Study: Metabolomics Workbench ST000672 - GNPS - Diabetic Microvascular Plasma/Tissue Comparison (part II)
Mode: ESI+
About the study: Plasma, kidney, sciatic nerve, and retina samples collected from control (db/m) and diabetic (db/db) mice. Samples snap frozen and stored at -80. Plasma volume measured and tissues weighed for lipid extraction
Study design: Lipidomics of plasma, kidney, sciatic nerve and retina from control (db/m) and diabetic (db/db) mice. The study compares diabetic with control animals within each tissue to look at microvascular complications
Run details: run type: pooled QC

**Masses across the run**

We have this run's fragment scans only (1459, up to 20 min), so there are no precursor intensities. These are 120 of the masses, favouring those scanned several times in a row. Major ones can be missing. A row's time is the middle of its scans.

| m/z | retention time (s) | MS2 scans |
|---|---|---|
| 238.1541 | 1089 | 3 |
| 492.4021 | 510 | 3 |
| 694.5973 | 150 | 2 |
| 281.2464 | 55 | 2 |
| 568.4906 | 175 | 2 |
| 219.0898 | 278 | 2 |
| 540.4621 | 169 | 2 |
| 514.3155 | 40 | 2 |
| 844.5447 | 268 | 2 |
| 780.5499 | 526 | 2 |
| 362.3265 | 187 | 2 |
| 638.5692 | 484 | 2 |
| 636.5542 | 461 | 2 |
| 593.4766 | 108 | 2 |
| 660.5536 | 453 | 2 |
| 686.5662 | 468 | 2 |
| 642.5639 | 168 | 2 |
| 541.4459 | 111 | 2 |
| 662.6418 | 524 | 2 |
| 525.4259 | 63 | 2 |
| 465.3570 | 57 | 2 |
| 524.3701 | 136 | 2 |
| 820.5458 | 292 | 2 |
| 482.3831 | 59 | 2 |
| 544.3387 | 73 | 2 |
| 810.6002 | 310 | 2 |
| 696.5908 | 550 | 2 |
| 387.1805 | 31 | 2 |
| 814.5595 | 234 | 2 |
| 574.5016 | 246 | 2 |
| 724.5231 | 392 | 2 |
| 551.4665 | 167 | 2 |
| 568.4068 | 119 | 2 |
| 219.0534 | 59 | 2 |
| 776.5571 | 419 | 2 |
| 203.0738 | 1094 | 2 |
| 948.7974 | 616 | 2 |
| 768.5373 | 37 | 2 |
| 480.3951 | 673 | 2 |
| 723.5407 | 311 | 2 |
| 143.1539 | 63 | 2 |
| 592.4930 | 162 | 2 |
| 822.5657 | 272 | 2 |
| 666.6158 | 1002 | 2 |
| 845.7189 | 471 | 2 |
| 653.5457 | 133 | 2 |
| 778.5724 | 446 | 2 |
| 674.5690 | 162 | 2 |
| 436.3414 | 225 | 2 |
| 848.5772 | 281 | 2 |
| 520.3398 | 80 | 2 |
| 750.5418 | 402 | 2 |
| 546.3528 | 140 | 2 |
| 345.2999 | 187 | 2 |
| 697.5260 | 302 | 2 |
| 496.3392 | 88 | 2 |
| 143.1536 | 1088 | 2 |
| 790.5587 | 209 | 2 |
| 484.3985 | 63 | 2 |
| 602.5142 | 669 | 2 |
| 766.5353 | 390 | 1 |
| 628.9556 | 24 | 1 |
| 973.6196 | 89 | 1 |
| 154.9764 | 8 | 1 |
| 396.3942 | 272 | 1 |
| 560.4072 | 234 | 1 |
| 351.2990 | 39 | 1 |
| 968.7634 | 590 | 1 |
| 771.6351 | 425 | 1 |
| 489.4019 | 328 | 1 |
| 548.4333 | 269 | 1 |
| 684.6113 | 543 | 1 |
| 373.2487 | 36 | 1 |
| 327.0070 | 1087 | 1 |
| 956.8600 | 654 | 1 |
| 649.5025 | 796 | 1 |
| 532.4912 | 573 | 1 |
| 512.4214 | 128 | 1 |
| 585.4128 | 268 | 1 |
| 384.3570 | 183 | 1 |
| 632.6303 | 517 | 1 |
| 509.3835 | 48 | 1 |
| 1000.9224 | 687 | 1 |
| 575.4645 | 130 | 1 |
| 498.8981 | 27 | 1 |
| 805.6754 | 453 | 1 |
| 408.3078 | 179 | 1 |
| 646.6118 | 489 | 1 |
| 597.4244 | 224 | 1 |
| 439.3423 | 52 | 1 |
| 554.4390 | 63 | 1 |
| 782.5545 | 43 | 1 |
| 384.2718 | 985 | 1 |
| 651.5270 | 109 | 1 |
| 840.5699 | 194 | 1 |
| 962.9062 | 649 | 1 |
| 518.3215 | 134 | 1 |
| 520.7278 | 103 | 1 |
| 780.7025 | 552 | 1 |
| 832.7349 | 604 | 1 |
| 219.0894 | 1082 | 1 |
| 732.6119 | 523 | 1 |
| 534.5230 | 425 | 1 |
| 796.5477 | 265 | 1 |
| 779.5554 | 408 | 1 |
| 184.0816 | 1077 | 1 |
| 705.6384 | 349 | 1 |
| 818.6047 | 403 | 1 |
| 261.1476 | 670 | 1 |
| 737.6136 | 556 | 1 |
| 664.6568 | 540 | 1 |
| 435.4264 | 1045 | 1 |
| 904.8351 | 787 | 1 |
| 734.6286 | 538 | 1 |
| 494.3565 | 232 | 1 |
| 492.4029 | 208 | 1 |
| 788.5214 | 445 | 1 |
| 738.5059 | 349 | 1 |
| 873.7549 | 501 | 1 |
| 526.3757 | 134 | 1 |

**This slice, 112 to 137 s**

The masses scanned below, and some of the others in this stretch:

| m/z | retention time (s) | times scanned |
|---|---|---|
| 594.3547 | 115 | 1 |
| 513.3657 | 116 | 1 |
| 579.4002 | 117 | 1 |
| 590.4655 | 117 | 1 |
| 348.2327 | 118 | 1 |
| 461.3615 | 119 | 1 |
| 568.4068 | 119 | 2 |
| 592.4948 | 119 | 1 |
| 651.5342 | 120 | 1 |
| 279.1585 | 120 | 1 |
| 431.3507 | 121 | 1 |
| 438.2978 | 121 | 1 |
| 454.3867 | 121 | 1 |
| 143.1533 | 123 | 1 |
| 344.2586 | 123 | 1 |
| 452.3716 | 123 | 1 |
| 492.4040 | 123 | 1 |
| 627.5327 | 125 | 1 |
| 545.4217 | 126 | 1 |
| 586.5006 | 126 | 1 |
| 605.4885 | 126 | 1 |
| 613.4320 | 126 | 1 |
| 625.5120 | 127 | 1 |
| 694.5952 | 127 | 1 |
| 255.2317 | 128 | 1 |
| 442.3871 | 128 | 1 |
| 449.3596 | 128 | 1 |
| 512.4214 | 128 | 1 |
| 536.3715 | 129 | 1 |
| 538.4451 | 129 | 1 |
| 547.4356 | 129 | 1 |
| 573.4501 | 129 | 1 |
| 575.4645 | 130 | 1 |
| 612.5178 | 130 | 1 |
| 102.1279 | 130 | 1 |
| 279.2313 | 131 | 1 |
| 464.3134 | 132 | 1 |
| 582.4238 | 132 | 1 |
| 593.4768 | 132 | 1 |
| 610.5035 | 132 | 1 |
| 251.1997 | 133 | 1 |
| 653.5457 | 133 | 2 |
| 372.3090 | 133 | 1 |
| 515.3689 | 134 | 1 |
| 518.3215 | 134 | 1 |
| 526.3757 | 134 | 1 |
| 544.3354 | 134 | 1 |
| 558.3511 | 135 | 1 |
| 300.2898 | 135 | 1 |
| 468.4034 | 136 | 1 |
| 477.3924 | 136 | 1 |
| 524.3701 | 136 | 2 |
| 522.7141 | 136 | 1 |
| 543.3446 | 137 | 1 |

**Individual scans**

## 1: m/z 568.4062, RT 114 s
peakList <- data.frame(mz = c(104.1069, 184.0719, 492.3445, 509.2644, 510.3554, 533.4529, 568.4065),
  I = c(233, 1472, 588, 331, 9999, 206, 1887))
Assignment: No confident formula. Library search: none.

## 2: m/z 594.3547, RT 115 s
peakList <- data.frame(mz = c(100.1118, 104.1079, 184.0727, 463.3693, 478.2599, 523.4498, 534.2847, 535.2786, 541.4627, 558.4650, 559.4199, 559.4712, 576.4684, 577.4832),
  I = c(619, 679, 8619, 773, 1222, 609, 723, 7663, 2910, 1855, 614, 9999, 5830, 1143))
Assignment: Low-mass fragments fit 104.1079 C5H14NO+, 100.1118 C6H14N+. No confident formula. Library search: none.

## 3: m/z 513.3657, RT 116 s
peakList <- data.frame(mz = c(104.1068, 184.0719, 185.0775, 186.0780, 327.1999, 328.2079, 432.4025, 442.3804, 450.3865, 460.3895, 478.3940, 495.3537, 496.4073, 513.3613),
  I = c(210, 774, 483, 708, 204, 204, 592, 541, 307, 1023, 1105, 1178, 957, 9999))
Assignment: Low-mass fragments fit 104.1068 C5H14NO+. Possible markers: 104.1068 (choline). No confident formula. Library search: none.

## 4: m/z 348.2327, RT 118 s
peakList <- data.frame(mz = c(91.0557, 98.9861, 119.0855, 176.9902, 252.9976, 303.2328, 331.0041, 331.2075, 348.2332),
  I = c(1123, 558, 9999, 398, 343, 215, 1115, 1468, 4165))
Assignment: Losses from the precursor: NH3 to 331.2075. Low-mass fragments fit 119.0855 C9H11+. Formula candidates: C24H30NO+ 0.39. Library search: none.

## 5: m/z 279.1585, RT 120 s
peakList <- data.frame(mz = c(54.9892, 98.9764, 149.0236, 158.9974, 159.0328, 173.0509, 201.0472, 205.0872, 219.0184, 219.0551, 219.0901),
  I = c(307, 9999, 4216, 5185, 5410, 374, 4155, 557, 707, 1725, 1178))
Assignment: Probably not a sample metabolite as such: calcium adduct ion, CaC10H27N2O4+.

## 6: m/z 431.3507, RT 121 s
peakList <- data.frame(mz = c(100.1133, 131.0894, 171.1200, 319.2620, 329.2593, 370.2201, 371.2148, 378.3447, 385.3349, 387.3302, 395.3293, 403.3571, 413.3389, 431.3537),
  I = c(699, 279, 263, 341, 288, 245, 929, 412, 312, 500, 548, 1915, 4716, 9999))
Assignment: Best ion formula, uncertain: C28H47O3+.

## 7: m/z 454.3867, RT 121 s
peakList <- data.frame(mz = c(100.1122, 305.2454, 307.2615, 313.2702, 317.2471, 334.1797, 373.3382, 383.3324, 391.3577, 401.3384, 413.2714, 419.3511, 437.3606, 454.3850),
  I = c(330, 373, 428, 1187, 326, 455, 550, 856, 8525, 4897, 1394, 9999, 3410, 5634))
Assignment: Losses from the precursor: NH3 to 437.3606, H2O + NH3 to 419.3511. No confident formula. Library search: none.

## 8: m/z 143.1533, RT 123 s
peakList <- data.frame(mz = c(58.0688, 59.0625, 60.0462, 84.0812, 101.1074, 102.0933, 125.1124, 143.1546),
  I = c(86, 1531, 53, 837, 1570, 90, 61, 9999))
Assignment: C8H19N2+; most likely C8H18N2 as [M+H]+. No structure assigned. Class: Organonitrogen compounds.
Candidates for C8H18N2 [M+H]+, with the chance of each: N,N'-di(propan-2-yl)ethene-1,2-diamine, CC(C)NC=CNC(C)C (0.06); N,N'-di(propan-2-yl)ethanimidamide, CC(=NC(C)C)NC(C)C (0.06); not listed (0.88)
Fragment ions: 143.1546: C8H19N2+ precursor; 101.1074: C5H13N2+ (C3H6 lost); 84.0812: C5H10N+ (C3H9N lost)

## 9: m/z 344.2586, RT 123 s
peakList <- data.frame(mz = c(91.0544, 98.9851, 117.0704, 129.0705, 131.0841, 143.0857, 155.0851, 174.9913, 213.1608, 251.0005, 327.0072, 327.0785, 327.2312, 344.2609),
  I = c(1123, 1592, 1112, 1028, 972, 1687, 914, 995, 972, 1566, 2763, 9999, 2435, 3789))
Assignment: Low-mass fragments fit 155.0851 C12H11+, 143.0857 C11H11+, 129.0705 C10H9+, 117.0704 C9H9+, 91.0544 C7H7+. No confident formula. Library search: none.

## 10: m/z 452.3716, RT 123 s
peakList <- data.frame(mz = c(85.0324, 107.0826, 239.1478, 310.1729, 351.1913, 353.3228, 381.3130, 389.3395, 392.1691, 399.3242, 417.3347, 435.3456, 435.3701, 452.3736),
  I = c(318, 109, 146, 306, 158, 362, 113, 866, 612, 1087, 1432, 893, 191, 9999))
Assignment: Best ion formula, uncertain: C27H50NO4+.
Candidates for C27H46O4 [M+NH4]+, with the chance of each: CC(C)CCCC(C)C1CCC2C3CC(=O)OC(C)(CCCCC(=O)O)C3CCC12C (0.23); CC(C)CCCC(C)C1CCC2C3C(=O)C(O)C4(O)CC(O)CCC4(C)C3CCC12C (0.03); not listed (0.74)
Fragment ions: 452.3736: C27H50NO4+ precursor; 435.3701: C27H49NO3+•; 435.3456: C27H47O4+ (NH3 lost); 417.3347: C27H45O3+ (H2O + NH3 lost); 399.3242: C27H43O2+ (2 H2O + NH3 lost); 353.3228: C26H41+

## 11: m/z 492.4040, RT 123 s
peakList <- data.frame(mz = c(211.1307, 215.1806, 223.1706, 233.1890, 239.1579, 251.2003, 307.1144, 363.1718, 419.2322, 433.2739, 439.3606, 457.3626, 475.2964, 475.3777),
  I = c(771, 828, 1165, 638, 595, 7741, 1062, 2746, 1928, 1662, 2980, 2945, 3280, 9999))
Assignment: Losses from the precursor: NH3 to 475.3777. No confident formula. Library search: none.

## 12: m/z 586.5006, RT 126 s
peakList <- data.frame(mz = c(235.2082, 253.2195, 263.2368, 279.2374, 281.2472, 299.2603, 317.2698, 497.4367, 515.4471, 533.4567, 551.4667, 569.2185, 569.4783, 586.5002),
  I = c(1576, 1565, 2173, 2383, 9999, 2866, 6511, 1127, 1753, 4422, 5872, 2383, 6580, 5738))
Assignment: Losses from the precursor: NH3 to 569.4783, H2O + NH3 to 551.4667. Formula candidates: C34H68NO6+ 0.53. If right, neutral C34H64O6, [M+NH4]+. Assuming C34H68NO6+: assigned ions: 569.4783 C34H65O6+, 551.4667 C34H63O5+, 533.4567 C34H61O4+, 515.4471 C34H59O3+, 497.4367 C34H57O2+, 317.2698 C18H37O4+, 299.2603 C18H35O3+, 281.2472 C18H33O2+, 263.2368 C18H31O+. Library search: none.

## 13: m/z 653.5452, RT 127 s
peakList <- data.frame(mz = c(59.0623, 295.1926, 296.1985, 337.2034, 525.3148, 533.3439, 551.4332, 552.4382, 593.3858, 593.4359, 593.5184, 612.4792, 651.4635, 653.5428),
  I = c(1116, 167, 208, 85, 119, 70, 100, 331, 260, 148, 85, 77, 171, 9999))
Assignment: Composition C38H73N2O6+; not identified further. This ion alone may not settle the call.

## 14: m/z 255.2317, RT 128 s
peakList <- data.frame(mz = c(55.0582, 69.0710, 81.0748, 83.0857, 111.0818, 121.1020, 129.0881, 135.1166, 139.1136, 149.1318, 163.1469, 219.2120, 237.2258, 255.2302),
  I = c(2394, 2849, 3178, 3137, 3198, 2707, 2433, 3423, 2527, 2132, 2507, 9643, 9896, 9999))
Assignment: Losses from the precursor: 2 H2O to 219.2120. Low-mass fragments fit 83.0857 C6H11+. No confident formula. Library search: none.

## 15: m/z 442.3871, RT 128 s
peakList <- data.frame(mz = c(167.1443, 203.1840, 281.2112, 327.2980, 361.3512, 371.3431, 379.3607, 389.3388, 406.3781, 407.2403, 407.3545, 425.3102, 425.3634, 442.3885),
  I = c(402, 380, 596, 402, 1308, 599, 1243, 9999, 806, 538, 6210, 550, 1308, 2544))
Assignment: Best ion formula, uncertain: C26H52NO4+.

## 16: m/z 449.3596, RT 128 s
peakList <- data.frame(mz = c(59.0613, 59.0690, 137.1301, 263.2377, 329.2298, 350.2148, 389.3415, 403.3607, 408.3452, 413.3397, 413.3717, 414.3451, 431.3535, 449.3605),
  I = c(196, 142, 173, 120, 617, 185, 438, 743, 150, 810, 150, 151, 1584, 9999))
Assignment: Losses from the precursor: 2 H2O to 413.3397, C2H4O2 to 389.3415. Low-mass fragments fit 59.0613 C2H7N2+. No confident formula. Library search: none.

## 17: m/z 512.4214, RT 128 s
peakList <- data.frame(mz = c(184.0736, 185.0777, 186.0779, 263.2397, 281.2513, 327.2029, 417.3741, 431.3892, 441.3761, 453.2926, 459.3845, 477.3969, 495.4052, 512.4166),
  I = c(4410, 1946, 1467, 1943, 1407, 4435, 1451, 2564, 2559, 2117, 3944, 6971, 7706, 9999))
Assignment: No confident formula. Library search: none.

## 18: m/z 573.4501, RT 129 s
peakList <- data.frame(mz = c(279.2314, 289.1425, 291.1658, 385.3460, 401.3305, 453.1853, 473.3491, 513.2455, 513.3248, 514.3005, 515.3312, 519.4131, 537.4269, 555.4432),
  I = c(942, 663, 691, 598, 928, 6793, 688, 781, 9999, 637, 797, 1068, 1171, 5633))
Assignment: Best ion formula, uncertain: C36H61O5+.

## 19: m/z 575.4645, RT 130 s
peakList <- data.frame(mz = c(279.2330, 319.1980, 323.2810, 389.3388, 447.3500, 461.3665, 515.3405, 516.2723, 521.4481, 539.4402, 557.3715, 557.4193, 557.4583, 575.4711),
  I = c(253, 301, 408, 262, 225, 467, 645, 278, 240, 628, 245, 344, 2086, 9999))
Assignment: Best ion formula, uncertain: C36H63O5+.

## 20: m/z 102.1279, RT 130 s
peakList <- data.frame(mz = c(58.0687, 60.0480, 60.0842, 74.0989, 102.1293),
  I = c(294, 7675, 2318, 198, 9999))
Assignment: Best ion formula, uncertain: C6H16N+.

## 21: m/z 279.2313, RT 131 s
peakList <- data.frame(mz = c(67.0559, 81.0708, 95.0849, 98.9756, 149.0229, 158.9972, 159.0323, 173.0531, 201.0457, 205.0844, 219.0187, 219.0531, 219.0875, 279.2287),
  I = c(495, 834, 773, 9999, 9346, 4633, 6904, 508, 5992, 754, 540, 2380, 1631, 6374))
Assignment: Low-mass fragments fit 95.0849 C7H11+, 81.0708 C6H9+. No confident formula. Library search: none.

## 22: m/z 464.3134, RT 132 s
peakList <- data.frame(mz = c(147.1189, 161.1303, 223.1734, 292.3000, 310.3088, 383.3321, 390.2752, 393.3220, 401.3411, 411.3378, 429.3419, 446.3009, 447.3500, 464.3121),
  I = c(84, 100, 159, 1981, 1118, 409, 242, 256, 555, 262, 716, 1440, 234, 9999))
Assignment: Best ion formula, uncertain: C23H47NO6P+. This scan alone may not settle the call.

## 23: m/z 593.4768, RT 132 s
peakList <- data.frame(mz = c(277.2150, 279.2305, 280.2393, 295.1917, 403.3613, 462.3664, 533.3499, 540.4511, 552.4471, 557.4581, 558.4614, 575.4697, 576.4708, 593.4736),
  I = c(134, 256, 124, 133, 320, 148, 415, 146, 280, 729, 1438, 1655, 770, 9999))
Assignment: Losses from the precursor: H2O to 575.4697, 2 H2O to 557.4581. No confident formula. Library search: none.

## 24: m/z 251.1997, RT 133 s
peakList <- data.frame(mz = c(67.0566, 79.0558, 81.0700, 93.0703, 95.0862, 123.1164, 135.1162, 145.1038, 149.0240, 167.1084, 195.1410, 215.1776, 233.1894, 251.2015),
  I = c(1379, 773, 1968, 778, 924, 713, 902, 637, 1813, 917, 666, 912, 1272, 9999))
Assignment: Best ion formula, uncertain: C16H27O2+. The call may need more than this one scan.

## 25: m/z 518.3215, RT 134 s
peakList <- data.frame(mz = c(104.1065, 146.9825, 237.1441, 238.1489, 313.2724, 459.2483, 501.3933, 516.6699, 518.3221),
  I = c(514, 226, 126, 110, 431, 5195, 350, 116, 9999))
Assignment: Probably LPC 16:0, C24H50NO7P, as [M+Na]+.
Fragment ions: 518.3221: C24H50NNaO7P+ precursor; 459.2483: C21H41NaO7P+ (C3H9N lost); 313.2724: C19H37O3+; 146.9825: C2H5NaO4P+; 104.1065: C5H14NO+

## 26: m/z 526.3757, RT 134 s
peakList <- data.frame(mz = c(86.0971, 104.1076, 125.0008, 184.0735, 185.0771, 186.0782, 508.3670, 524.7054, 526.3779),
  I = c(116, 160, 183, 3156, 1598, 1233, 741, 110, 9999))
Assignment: Best ion formula, uncertain: C26H55NO7P+. What was isolated is the M+2 isotope of that ion.

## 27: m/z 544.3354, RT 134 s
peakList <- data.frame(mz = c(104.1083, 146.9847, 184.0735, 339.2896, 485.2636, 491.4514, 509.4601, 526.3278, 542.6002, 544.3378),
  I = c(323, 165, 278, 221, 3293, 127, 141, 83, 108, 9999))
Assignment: C26H52NNaO7P+; most likely C26H52NO7P as [M+Na]+. No structure assigned. Class: Glycerophospholipids.
Fragment ions: 544.3378: C26H52NNaO7P+ precursor; 485.2636: C23H43NaO7P+ (C3H9N lost); 339.2896: C21H39O3+; 146.9847: C4H4O4P+

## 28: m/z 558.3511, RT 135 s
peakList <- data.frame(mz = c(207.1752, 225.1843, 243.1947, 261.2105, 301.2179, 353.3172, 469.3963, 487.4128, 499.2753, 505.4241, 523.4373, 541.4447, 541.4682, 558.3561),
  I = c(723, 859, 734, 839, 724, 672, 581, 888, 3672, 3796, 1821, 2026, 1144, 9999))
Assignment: Best ion formula, uncertain: C27H54NNaO7P+.

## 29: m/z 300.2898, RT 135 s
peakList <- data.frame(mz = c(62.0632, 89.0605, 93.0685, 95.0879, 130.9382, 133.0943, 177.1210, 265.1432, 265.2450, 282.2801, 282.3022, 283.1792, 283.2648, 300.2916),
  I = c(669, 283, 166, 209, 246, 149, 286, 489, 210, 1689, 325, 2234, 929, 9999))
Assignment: Composition C18H38NO2+; not identified further. This scan alone may not settle the call.

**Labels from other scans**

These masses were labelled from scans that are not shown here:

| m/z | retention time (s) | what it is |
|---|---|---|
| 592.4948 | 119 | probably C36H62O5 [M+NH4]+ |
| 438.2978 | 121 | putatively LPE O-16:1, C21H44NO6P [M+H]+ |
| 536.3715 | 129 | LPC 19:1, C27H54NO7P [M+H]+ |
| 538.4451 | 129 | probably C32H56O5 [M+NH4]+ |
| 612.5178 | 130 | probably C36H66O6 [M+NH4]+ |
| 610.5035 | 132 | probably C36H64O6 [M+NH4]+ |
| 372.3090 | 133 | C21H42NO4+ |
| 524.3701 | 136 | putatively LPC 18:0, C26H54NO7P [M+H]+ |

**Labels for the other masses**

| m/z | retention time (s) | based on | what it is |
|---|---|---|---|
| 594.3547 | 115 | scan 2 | no label |
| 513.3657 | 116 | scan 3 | no label |
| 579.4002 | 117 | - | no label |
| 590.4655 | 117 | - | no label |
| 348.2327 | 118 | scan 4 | no label |
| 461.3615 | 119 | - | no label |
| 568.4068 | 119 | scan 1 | no label |
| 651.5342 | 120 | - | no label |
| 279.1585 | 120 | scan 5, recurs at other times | probably a calcium adduct ion (perhaps background, or a peak's tail) |
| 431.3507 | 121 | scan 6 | tentatively C28H47O3+ |
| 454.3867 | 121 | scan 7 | no label |
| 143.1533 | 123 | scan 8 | probably C8H18N2 [M+H]+ |
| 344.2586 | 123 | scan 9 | no label |
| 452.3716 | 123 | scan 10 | tentatively C27H50NO4+ |
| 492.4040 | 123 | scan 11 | no label |
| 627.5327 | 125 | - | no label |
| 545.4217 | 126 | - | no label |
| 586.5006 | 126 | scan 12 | no label |
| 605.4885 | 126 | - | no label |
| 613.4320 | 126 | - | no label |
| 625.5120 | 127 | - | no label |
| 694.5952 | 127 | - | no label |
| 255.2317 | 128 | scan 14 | no label |
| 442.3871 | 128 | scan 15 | tentatively C26H52NO4+ |
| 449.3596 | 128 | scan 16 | no label |
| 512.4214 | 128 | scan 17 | no label |
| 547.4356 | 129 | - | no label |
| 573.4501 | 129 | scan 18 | tentatively C36H61O5+ |
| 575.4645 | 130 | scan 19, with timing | probably [M+H-H2O]+ of the molecule that gives 610.5035 (C36H64O6) |
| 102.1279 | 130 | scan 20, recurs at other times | tentatively C6H16N+ (perhaps background, or a peak's tail) |
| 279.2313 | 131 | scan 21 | no label |
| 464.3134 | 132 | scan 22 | tentatively C23H47NO6P+ |
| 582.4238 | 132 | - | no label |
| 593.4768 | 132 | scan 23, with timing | probably [M+H]+ of the molecule that gives 610.5035 (C36H64O6) |
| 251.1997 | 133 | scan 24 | tentatively C16H27O2+ |
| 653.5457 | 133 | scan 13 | probably C38H73N2O6+ |
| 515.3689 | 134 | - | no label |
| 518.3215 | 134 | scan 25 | likely LPC 16:0, C24H50NO7P [M+Na]+ |
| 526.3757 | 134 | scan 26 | perhaps an isotope peak of C26H55NO7P+ |
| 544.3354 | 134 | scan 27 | probably C26H52NO7P [M+Na]+ |
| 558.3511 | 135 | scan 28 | tentatively C27H54NNaO7P+ |
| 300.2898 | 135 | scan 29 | probably C18H38NO2+ |
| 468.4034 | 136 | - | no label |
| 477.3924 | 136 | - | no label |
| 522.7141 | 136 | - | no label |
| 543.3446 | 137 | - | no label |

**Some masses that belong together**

- At 132 s, 3 masses probably come from one molecule, C36H64O6: 610.5035 [M+NH4]+, 593.4768 [M+H]+ and 575.4645 [M+H-H2O]+.